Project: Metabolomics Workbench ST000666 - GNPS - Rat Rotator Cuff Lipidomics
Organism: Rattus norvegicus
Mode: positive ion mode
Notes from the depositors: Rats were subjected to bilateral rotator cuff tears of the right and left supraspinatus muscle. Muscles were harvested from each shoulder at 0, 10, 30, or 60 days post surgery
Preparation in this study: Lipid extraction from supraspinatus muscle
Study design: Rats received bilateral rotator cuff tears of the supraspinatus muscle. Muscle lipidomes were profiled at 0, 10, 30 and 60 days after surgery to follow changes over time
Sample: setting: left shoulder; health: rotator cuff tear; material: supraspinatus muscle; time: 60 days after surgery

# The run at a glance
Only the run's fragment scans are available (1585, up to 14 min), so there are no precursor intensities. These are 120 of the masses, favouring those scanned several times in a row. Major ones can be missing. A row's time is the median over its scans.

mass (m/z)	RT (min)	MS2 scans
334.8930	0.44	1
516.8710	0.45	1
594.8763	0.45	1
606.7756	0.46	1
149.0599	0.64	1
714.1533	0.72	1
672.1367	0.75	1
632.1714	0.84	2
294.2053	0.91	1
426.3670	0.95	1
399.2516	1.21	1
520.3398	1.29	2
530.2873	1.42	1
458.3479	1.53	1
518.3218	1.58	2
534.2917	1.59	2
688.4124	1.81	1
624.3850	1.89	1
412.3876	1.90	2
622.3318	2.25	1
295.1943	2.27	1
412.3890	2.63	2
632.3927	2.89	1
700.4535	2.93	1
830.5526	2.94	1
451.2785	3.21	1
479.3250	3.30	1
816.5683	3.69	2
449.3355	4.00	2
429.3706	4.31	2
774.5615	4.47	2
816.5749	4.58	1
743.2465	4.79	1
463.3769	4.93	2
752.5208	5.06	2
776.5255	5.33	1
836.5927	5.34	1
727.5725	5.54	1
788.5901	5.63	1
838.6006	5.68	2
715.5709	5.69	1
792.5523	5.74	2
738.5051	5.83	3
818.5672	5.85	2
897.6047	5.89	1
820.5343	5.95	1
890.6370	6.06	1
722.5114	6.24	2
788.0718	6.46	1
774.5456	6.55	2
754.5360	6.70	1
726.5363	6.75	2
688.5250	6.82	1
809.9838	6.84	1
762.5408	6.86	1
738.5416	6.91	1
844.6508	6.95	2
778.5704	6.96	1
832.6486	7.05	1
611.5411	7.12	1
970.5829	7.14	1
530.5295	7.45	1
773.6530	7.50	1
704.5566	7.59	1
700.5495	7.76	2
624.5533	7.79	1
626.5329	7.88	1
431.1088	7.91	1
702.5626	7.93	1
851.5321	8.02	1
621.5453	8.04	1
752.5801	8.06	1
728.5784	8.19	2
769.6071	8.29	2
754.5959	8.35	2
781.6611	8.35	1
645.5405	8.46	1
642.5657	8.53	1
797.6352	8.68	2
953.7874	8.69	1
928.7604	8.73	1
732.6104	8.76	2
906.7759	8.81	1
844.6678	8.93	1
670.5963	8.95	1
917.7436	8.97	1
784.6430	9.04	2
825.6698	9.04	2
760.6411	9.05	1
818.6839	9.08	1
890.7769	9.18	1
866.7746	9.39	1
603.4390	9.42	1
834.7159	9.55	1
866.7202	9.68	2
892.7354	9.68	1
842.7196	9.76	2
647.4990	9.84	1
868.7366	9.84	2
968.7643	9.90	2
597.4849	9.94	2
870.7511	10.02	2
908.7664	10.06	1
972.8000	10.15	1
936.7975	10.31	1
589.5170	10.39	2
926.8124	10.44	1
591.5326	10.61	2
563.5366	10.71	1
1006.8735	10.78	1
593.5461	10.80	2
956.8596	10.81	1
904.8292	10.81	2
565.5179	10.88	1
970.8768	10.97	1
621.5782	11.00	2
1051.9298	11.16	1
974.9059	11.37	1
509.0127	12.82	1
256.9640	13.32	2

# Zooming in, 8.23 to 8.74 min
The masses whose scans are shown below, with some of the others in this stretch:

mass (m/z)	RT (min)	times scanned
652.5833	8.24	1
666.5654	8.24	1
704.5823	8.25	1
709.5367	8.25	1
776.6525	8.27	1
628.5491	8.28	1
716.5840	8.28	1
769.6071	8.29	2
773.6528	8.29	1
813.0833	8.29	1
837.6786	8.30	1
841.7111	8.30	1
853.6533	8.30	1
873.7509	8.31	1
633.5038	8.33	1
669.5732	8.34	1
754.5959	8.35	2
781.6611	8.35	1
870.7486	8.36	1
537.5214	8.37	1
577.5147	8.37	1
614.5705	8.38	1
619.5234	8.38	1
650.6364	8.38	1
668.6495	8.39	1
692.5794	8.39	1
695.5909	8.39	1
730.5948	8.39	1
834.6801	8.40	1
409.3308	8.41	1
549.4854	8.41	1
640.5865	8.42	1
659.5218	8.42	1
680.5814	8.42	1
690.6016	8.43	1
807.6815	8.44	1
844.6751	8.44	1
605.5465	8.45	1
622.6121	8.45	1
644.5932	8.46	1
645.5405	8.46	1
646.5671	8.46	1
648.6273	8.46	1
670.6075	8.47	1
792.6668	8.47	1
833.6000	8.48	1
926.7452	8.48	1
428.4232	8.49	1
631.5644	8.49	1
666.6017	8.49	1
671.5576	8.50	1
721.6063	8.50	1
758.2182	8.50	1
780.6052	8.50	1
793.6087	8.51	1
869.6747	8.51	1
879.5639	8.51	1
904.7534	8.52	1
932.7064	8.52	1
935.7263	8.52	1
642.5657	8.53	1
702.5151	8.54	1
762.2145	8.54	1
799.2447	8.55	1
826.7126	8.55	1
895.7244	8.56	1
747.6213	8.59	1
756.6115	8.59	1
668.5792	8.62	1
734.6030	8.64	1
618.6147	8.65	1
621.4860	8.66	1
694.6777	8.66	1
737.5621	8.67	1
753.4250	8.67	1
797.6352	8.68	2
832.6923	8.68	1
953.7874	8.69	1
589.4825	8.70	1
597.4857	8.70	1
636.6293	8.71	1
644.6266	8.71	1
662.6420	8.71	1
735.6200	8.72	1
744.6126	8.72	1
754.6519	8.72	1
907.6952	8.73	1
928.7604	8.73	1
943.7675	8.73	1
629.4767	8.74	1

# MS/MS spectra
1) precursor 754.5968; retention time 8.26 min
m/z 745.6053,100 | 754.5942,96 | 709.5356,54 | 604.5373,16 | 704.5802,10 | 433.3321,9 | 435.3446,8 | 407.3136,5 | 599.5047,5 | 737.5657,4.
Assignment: Best ion formula, uncertain: C47H80NO6+. A better scan would help confirm this.

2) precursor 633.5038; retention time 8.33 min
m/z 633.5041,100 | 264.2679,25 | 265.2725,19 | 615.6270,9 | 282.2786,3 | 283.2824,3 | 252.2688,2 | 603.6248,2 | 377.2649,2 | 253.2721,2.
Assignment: Ion formula C37H70NaO6+; adduct and structure open. Another ion of the same compound would help confirm this.

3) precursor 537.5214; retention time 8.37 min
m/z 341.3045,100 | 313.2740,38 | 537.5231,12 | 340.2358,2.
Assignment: Tentative formulas, best first: C35H69O3+ 0.79. If right, neutral C35H68O3, [M+H]+. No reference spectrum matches.

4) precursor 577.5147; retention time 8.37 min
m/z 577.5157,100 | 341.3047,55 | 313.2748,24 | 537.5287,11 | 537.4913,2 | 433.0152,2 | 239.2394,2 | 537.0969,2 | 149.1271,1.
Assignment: Tentative formulas, best first: C37H69O4+ 0.34. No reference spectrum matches.

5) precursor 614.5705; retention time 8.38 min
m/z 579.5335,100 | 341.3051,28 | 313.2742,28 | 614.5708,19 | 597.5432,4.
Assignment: Lipid: DG 16:0_18:0 (C37H72O5, [M+NH4]+). The spectrum gives chain length, not branching or attachment site.

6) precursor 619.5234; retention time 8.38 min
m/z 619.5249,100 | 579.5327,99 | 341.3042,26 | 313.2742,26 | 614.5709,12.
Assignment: Elutes with scan 5, and the two masses fit one molecule, C37H72O5, as [M+NH4]+ there and [M+Na]+ here. The ion is then C37H72NaO5+.

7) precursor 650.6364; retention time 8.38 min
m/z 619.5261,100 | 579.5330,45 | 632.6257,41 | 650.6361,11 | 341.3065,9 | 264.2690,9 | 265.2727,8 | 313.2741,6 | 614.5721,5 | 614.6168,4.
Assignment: Likely inorganic or metal-containing ion. (p = 0.80)

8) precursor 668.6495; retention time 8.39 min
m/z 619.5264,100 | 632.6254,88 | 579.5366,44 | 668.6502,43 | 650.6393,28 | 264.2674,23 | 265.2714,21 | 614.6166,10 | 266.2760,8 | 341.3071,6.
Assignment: Likely inorganic or metal-containing ion. (p = 0.80)

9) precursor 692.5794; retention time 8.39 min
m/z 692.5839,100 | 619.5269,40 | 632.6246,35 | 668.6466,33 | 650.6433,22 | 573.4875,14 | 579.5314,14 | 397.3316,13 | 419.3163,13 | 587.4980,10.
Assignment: Best ion formula, uncertain: C42H78NO6+.

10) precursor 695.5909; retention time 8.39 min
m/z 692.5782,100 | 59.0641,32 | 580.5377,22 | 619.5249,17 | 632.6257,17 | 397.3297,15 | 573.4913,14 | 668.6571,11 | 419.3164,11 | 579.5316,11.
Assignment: Best ion formula, uncertain: C41H79N2O6+. Another ion of the same compound would help confirm this.

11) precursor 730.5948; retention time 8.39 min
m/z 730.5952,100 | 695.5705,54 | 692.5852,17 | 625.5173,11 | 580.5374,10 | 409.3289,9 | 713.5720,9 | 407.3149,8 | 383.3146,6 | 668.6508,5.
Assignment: Neutral losses: NH3 to 713.5720. Best ion formula, uncertain: C45H80NO6+.

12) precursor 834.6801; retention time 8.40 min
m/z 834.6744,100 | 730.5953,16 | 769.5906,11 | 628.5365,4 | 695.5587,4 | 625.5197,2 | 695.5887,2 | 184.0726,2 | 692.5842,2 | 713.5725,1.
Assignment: Likely the lipid HexCer 42:1;O2 (C48H93NO8, [M+Na]+). Another ion of the same compound would help confirm this. (p = 0.90)

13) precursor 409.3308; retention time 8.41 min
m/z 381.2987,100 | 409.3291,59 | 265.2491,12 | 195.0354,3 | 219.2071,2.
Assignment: Tentative formulas, best first: C25H45O4+ 0.62. If right, neutral C25H44O4, [M+H]+. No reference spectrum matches.

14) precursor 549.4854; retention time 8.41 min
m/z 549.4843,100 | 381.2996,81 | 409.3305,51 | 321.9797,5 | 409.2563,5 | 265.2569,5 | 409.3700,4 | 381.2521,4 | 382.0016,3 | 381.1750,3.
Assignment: Best ion formula, uncertain: C35H65O4+. A better scan would help confirm this. (p = 0.70)

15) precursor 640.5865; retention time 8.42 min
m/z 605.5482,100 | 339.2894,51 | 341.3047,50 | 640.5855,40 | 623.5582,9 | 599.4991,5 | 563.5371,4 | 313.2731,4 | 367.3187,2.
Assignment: The fragments point to diacylglycerol: DG 18:0_18:1, C39H74O5, [M+NH4]+.

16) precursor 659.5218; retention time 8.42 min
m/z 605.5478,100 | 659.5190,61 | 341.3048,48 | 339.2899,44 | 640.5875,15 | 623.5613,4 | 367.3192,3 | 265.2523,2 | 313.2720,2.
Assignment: Best ion formula, uncertain: C39H72NaO6+. Another ion of the same compound would help confirm this.

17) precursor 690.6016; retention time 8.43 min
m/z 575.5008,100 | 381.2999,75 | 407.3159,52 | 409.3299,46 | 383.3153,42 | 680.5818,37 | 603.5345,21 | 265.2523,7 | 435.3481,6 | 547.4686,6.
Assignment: Best ion formula, uncertain: C43H80NO5+.

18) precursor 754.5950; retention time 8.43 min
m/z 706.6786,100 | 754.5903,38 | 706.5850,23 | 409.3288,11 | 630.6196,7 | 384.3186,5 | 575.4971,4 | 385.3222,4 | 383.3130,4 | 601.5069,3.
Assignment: Best ion formula, uncertain: C47H80NO6+. A better scan would help confirm this. Some main peaks are unassigned, so the spectrum may be mixed.

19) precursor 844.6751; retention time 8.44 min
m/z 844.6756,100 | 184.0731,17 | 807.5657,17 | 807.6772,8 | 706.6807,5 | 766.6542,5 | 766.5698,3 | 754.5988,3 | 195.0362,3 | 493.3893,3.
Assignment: Fragments are those of a phosphatidylcholine. Mass fits PC 40:1, C48H94NO8P, as [M+H]+.

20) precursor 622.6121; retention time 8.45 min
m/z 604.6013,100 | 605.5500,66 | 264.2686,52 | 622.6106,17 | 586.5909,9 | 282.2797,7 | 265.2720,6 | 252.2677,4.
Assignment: Fragments are those of a ceramide. Mass fits Cer 18:1;O2/22:0, C40H79NO3, as [M+H]+. Double-bond positions are not determined.

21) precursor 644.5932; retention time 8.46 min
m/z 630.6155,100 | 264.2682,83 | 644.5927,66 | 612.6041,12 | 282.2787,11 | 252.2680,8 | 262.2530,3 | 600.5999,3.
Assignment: Comes out with scan 20, and the two masses fit one molecule, C40H79NO3, as [M+H]+ there and [M+Na]+ here. That would make the ion C40H79NNaO3+.

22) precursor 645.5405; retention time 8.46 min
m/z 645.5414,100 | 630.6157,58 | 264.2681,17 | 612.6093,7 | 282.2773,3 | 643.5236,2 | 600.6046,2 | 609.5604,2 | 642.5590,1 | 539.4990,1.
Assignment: Elutes with scan 15, and the two masses fit one molecule, C39H74O5, as [M+NH4]+ there and [M+Na]+ here. The ion is then C39H74NaO5+.

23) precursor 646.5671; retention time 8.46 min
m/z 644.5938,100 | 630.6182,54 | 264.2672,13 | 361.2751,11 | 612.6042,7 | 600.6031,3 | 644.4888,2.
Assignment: Likely inorganic or metal-containing ion. (p = 0.80)

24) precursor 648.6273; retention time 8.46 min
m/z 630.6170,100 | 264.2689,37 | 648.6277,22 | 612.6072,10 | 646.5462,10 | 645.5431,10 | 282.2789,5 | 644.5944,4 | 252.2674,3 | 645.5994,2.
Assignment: Fragments are those of a ceramide. Mass fits Cer 18:1;O2/24:1, C42H81NO3, as [M+H]+. Double-bond positions are not determined.

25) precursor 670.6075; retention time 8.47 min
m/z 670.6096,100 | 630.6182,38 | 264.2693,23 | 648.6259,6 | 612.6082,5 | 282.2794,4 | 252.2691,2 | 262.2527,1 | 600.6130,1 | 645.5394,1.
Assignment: Elutes with scan 24, and together they fit one molecule, C42H81NO3, as [M+H]+ there and [M+Na]+ here. Tentatively the lipid Cer 42:2;O2 (C42H81NO3, [M+Na]+). (p = 0.56)

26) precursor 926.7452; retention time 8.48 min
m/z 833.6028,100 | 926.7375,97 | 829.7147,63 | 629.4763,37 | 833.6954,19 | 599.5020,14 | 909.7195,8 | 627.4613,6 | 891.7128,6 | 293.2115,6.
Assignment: Ion formula C57H100NO8+; adduct and structure open. A better scan would help confirm this. (p = 0.91)

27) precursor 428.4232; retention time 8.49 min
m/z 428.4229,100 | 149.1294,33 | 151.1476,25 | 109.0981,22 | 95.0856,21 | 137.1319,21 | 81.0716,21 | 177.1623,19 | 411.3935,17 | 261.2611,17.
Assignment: By mass alone: 151.1476 C11H19+, 137.1319 C10H17+, 95.0856 C7H11+. No formula scored well. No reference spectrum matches.

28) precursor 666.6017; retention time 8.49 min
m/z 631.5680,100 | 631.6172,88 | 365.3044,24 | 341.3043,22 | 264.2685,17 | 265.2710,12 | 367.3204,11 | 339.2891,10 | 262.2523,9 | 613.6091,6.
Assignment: diacylglycerol; DG 38:2; C41H76O5; [M+NH4]+. Only the total of carbons and double bonds is known.

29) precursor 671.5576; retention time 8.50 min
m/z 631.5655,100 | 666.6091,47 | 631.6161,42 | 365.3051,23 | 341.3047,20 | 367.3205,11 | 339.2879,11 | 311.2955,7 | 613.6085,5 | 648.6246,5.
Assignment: Appears at about the same time as scan 28, and together they fit one molecule, C41H76O5, as [M+NH4]+ there and [M+Na]+ here. So this ion is probably C41H76NaO5+.

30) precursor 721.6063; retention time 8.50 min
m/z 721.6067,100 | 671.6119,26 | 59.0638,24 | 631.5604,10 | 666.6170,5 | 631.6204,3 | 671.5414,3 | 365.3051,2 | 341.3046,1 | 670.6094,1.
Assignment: Ion formula C43H81N2O6+; adduct and structure open. Another ion of the same compound would help confirm this.

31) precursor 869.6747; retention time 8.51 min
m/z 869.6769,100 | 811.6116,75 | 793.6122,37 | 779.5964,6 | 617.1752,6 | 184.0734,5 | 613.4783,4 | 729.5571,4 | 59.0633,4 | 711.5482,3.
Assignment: Best ion formula, uncertain: C49H94N2O8P+. Another ion of the same compound would help confirm this. (p = 0.63)

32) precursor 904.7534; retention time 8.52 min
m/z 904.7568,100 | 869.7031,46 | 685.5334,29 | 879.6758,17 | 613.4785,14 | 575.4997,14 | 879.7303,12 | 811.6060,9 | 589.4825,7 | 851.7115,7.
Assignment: Best ion formula, uncertain: C55H102NO8+. A better scan would help confirm this.

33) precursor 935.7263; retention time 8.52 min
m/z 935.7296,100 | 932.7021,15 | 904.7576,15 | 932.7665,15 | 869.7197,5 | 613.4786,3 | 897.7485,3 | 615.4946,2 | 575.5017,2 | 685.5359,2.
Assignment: Ion formula C57H100NaO8+; adduct and structure open. Another ion of the same compound would help confirm this.

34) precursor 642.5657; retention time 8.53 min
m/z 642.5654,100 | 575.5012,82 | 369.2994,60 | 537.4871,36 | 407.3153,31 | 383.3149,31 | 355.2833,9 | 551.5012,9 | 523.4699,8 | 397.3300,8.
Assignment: Ion formula C38H76NO6+; adduct and structure open. (p = 1.00) Likely class: Glycerolipids.

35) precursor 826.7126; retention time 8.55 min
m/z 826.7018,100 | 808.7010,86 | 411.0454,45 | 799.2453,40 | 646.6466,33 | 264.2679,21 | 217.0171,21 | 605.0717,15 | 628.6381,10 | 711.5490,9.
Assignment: Ion C49H96NO8+, likely [M+H]+ of C49H95NO8; structure open. (p = 0.92)

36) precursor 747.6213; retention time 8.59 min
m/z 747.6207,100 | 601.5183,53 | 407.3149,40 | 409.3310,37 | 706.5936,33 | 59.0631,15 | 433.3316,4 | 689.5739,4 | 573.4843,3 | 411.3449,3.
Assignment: Ion formula C45H83N2O6+; adduct and structure open. Another ion of the same compound would help confirm this. (p = 0.95)

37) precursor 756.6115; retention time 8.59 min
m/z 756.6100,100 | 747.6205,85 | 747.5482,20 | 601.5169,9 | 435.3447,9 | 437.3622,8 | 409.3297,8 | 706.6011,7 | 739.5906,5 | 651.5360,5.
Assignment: Best ion formula, uncertain: C47H82NO6+. A better scan would help confirm this.

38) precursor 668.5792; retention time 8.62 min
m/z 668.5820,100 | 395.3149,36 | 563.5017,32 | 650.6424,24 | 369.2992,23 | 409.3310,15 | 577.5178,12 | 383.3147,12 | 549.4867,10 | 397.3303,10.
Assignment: Best ion formula, uncertain: C40H78NO6+.

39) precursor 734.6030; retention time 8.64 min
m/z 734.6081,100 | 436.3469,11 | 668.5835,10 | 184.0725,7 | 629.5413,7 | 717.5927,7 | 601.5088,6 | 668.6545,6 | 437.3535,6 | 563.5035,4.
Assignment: Lipid: PC O-33:0 (C41H84NO7P, [M+H]+). Only the total of carbons and double bonds is known.

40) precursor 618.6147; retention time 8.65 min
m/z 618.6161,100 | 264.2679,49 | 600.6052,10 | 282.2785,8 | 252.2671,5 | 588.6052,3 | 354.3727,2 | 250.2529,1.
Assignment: Ion formula C41H80NO2+; adduct and structure open. (p = 1.00)

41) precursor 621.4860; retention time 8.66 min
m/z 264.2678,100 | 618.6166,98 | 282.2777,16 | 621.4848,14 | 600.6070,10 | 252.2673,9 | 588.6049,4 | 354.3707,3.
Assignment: Best ion formula, uncertain: C39H66NaO4+. Another ion of the same compound would help confirm this. Some main peaks are unassigned, so the spectrum may be mixed.

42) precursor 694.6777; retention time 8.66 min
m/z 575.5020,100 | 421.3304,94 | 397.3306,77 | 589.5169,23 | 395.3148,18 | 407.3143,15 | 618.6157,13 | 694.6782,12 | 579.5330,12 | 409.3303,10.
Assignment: Likely inorganic or metal-containing ion. A better scan would help confirm this. (p = 0.74)

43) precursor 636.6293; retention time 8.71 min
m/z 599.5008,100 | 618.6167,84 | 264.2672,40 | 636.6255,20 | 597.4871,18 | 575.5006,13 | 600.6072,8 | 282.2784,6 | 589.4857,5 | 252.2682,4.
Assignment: Level 3: Cer 18:1;O2/23:0 | C41H81NO3 | [M+H]+. Double-bond positions are not determined.

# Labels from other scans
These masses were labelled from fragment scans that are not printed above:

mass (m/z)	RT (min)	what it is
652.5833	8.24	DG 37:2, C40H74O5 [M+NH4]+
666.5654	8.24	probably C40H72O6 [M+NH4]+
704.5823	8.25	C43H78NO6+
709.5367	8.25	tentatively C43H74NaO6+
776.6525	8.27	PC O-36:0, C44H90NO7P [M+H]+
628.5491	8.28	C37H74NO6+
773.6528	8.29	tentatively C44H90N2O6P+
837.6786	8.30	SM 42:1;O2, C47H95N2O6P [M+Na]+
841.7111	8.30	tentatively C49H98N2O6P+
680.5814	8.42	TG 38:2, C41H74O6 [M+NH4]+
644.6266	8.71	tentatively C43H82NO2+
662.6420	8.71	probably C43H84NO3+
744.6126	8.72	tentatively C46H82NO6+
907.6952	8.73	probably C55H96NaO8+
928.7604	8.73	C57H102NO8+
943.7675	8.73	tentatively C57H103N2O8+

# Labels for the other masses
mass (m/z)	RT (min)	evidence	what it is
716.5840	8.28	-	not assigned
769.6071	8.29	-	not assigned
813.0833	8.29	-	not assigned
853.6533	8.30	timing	probably [M+K]+ of the molecule that gives 837.6786 (SM 42:1;O2)
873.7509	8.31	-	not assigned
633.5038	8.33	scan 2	probably C37H70NaO6+
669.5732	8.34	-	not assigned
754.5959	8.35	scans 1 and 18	tentatively C47H80NO6+
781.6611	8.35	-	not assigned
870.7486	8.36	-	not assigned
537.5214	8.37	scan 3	not assigned
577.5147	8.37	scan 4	not assigned
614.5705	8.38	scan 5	DG 16:0_18:0, C37H72O5 [M+NH4]+
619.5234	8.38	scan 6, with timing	probably [M+Na]+ of the molecule that gives 614.5705 (DG 16:0_18:0)
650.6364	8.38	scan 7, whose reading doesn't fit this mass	not assigned
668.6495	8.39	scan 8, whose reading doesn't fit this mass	not assigned
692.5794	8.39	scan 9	tentatively C42H78NO6+
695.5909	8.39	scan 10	tentatively C41H79N2O6+
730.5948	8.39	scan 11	tentatively C45H80NO6+
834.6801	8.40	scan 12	likely HexCer 42:1;O2, C48H93NO8 [M+Na]+
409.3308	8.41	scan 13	not assigned
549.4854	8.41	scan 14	tentatively C35H65O4+
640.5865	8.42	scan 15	DG 18:0_18:1, C39H74O5 [M+NH4]+
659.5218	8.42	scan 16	tentatively C39H72NaO6+
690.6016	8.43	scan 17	tentatively C43H80NO5+
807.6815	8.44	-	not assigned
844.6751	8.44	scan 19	PC 40:1, C48H94NO8P [M+H]+
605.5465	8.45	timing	probably [M+H-H2O]+ of the molecule that gives 640.5865 (DG 18:0_18:1)
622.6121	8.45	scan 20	Cer 18:1;O2/22:0, C40H79NO3 [M+H]+
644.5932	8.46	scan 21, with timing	probably [M+Na]+ of the molecule that gives 622.6121 (Cer 18:1;O2/22:0)
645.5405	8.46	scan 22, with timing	probably [M+Na]+ of the molecule that gives 640.5865 (DG 18:0_18:1)
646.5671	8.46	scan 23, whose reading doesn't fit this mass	not assigned
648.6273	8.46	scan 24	Cer 18:1;O2/24:1, C42H81NO3 [M+H]+
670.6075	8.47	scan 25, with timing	probably [M+Na]+ of the molecule that gives 648.6273 (Cer 18:1;O2/24:1)
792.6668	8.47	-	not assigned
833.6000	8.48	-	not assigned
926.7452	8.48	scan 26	probably C57H100NO8+
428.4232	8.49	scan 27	not assigned
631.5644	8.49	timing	probably [M+H-H2O]+ of the molecule that gives 666.6017 (DG 38:2)
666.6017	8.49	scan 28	DG 38:2, C41H76O5 [M+NH4]+
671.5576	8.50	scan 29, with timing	probably [M+Na]+ of the molecule that gives 666.6017 (DG 38:2)
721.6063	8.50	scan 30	probably C43H81N2O6+
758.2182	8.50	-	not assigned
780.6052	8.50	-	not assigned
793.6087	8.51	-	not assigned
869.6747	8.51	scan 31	tentatively C49H94N2O8P+
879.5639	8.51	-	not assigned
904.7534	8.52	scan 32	tentatively C55H102NO8+
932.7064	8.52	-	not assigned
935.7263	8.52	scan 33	probably C57H100NaO8+
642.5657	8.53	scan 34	C38H76NO6+
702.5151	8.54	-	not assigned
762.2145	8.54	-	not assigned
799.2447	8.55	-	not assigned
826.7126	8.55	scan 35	probably C49H95NO8 [M+H]+
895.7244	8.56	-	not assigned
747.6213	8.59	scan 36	probably C45H83N2O6+
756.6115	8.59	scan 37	tentatively C47H82NO6+
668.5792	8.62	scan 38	tentatively C40H78NO6+
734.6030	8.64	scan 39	PC O-33:0, C41H84NO7P [M+H]+
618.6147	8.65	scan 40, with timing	probably [M+H-H2O]+ of the molecule that gives 636.6293 (Cer 18:1;O2/23:0)
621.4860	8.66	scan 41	tentatively C39H66NaO4+ (the spectrum may be mixed)
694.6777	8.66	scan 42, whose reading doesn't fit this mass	not assigned
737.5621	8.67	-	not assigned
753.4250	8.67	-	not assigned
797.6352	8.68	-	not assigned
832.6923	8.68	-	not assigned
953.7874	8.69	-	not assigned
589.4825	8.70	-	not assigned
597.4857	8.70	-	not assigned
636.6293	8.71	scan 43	Cer 18:1;O2/23:0, C41H81NO3 [M+H]+
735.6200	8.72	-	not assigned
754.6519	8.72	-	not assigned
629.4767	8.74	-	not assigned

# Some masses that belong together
- At 8.30 min, 2 masses probably come from one molecule, SM 42:1;O2 (C47H95N2O6P): 837.6786 [M+Na]+ and 853.6533 [M+K]+.
- At 8.38 min, 2 masses probably come from one molecule, DG 16:0_18:0 (C37H72O5): 614.5705 [M+NH4]+ and 619.5234 [M+Na]+.
- At 8.42 min, 3 masses probably come from one molecule, DG 18:0_18:1 (C39H74O5): 640.5865 [M+NH4]+, 645.5405 [M+Na]+ and 605.5465 [M+H-H2O]+.
- At 8.45 min, 2 masses probably come from one molecule, Cer 18:1;O2/22:0 (C40H79NO3): 622.6121 [M+H]+ and 644.5932 [M+Na]+.
- At 8.46 min, 2 masses probably come from one molecule, Cer 18:1;O2/24:1 (C42H81NO3): 648.6273 [M+H]+ and 670.6075 [M+Na]+.
- At 8.49 min, 3 masses probably come from one molecule, DG 38:2 (C41H76O5): 666.6017 [M+NH4]+, 671.5576 [M+Na]+ and 631.5644 [M+H-H2O]+.
- At 8.71 min, 2 masses probably come from one molecule, Cer 18:1;O2/23:0 (C41H81NO3): 636.6293 [M+H]+ and 618.6147 [M+H-H2O]+.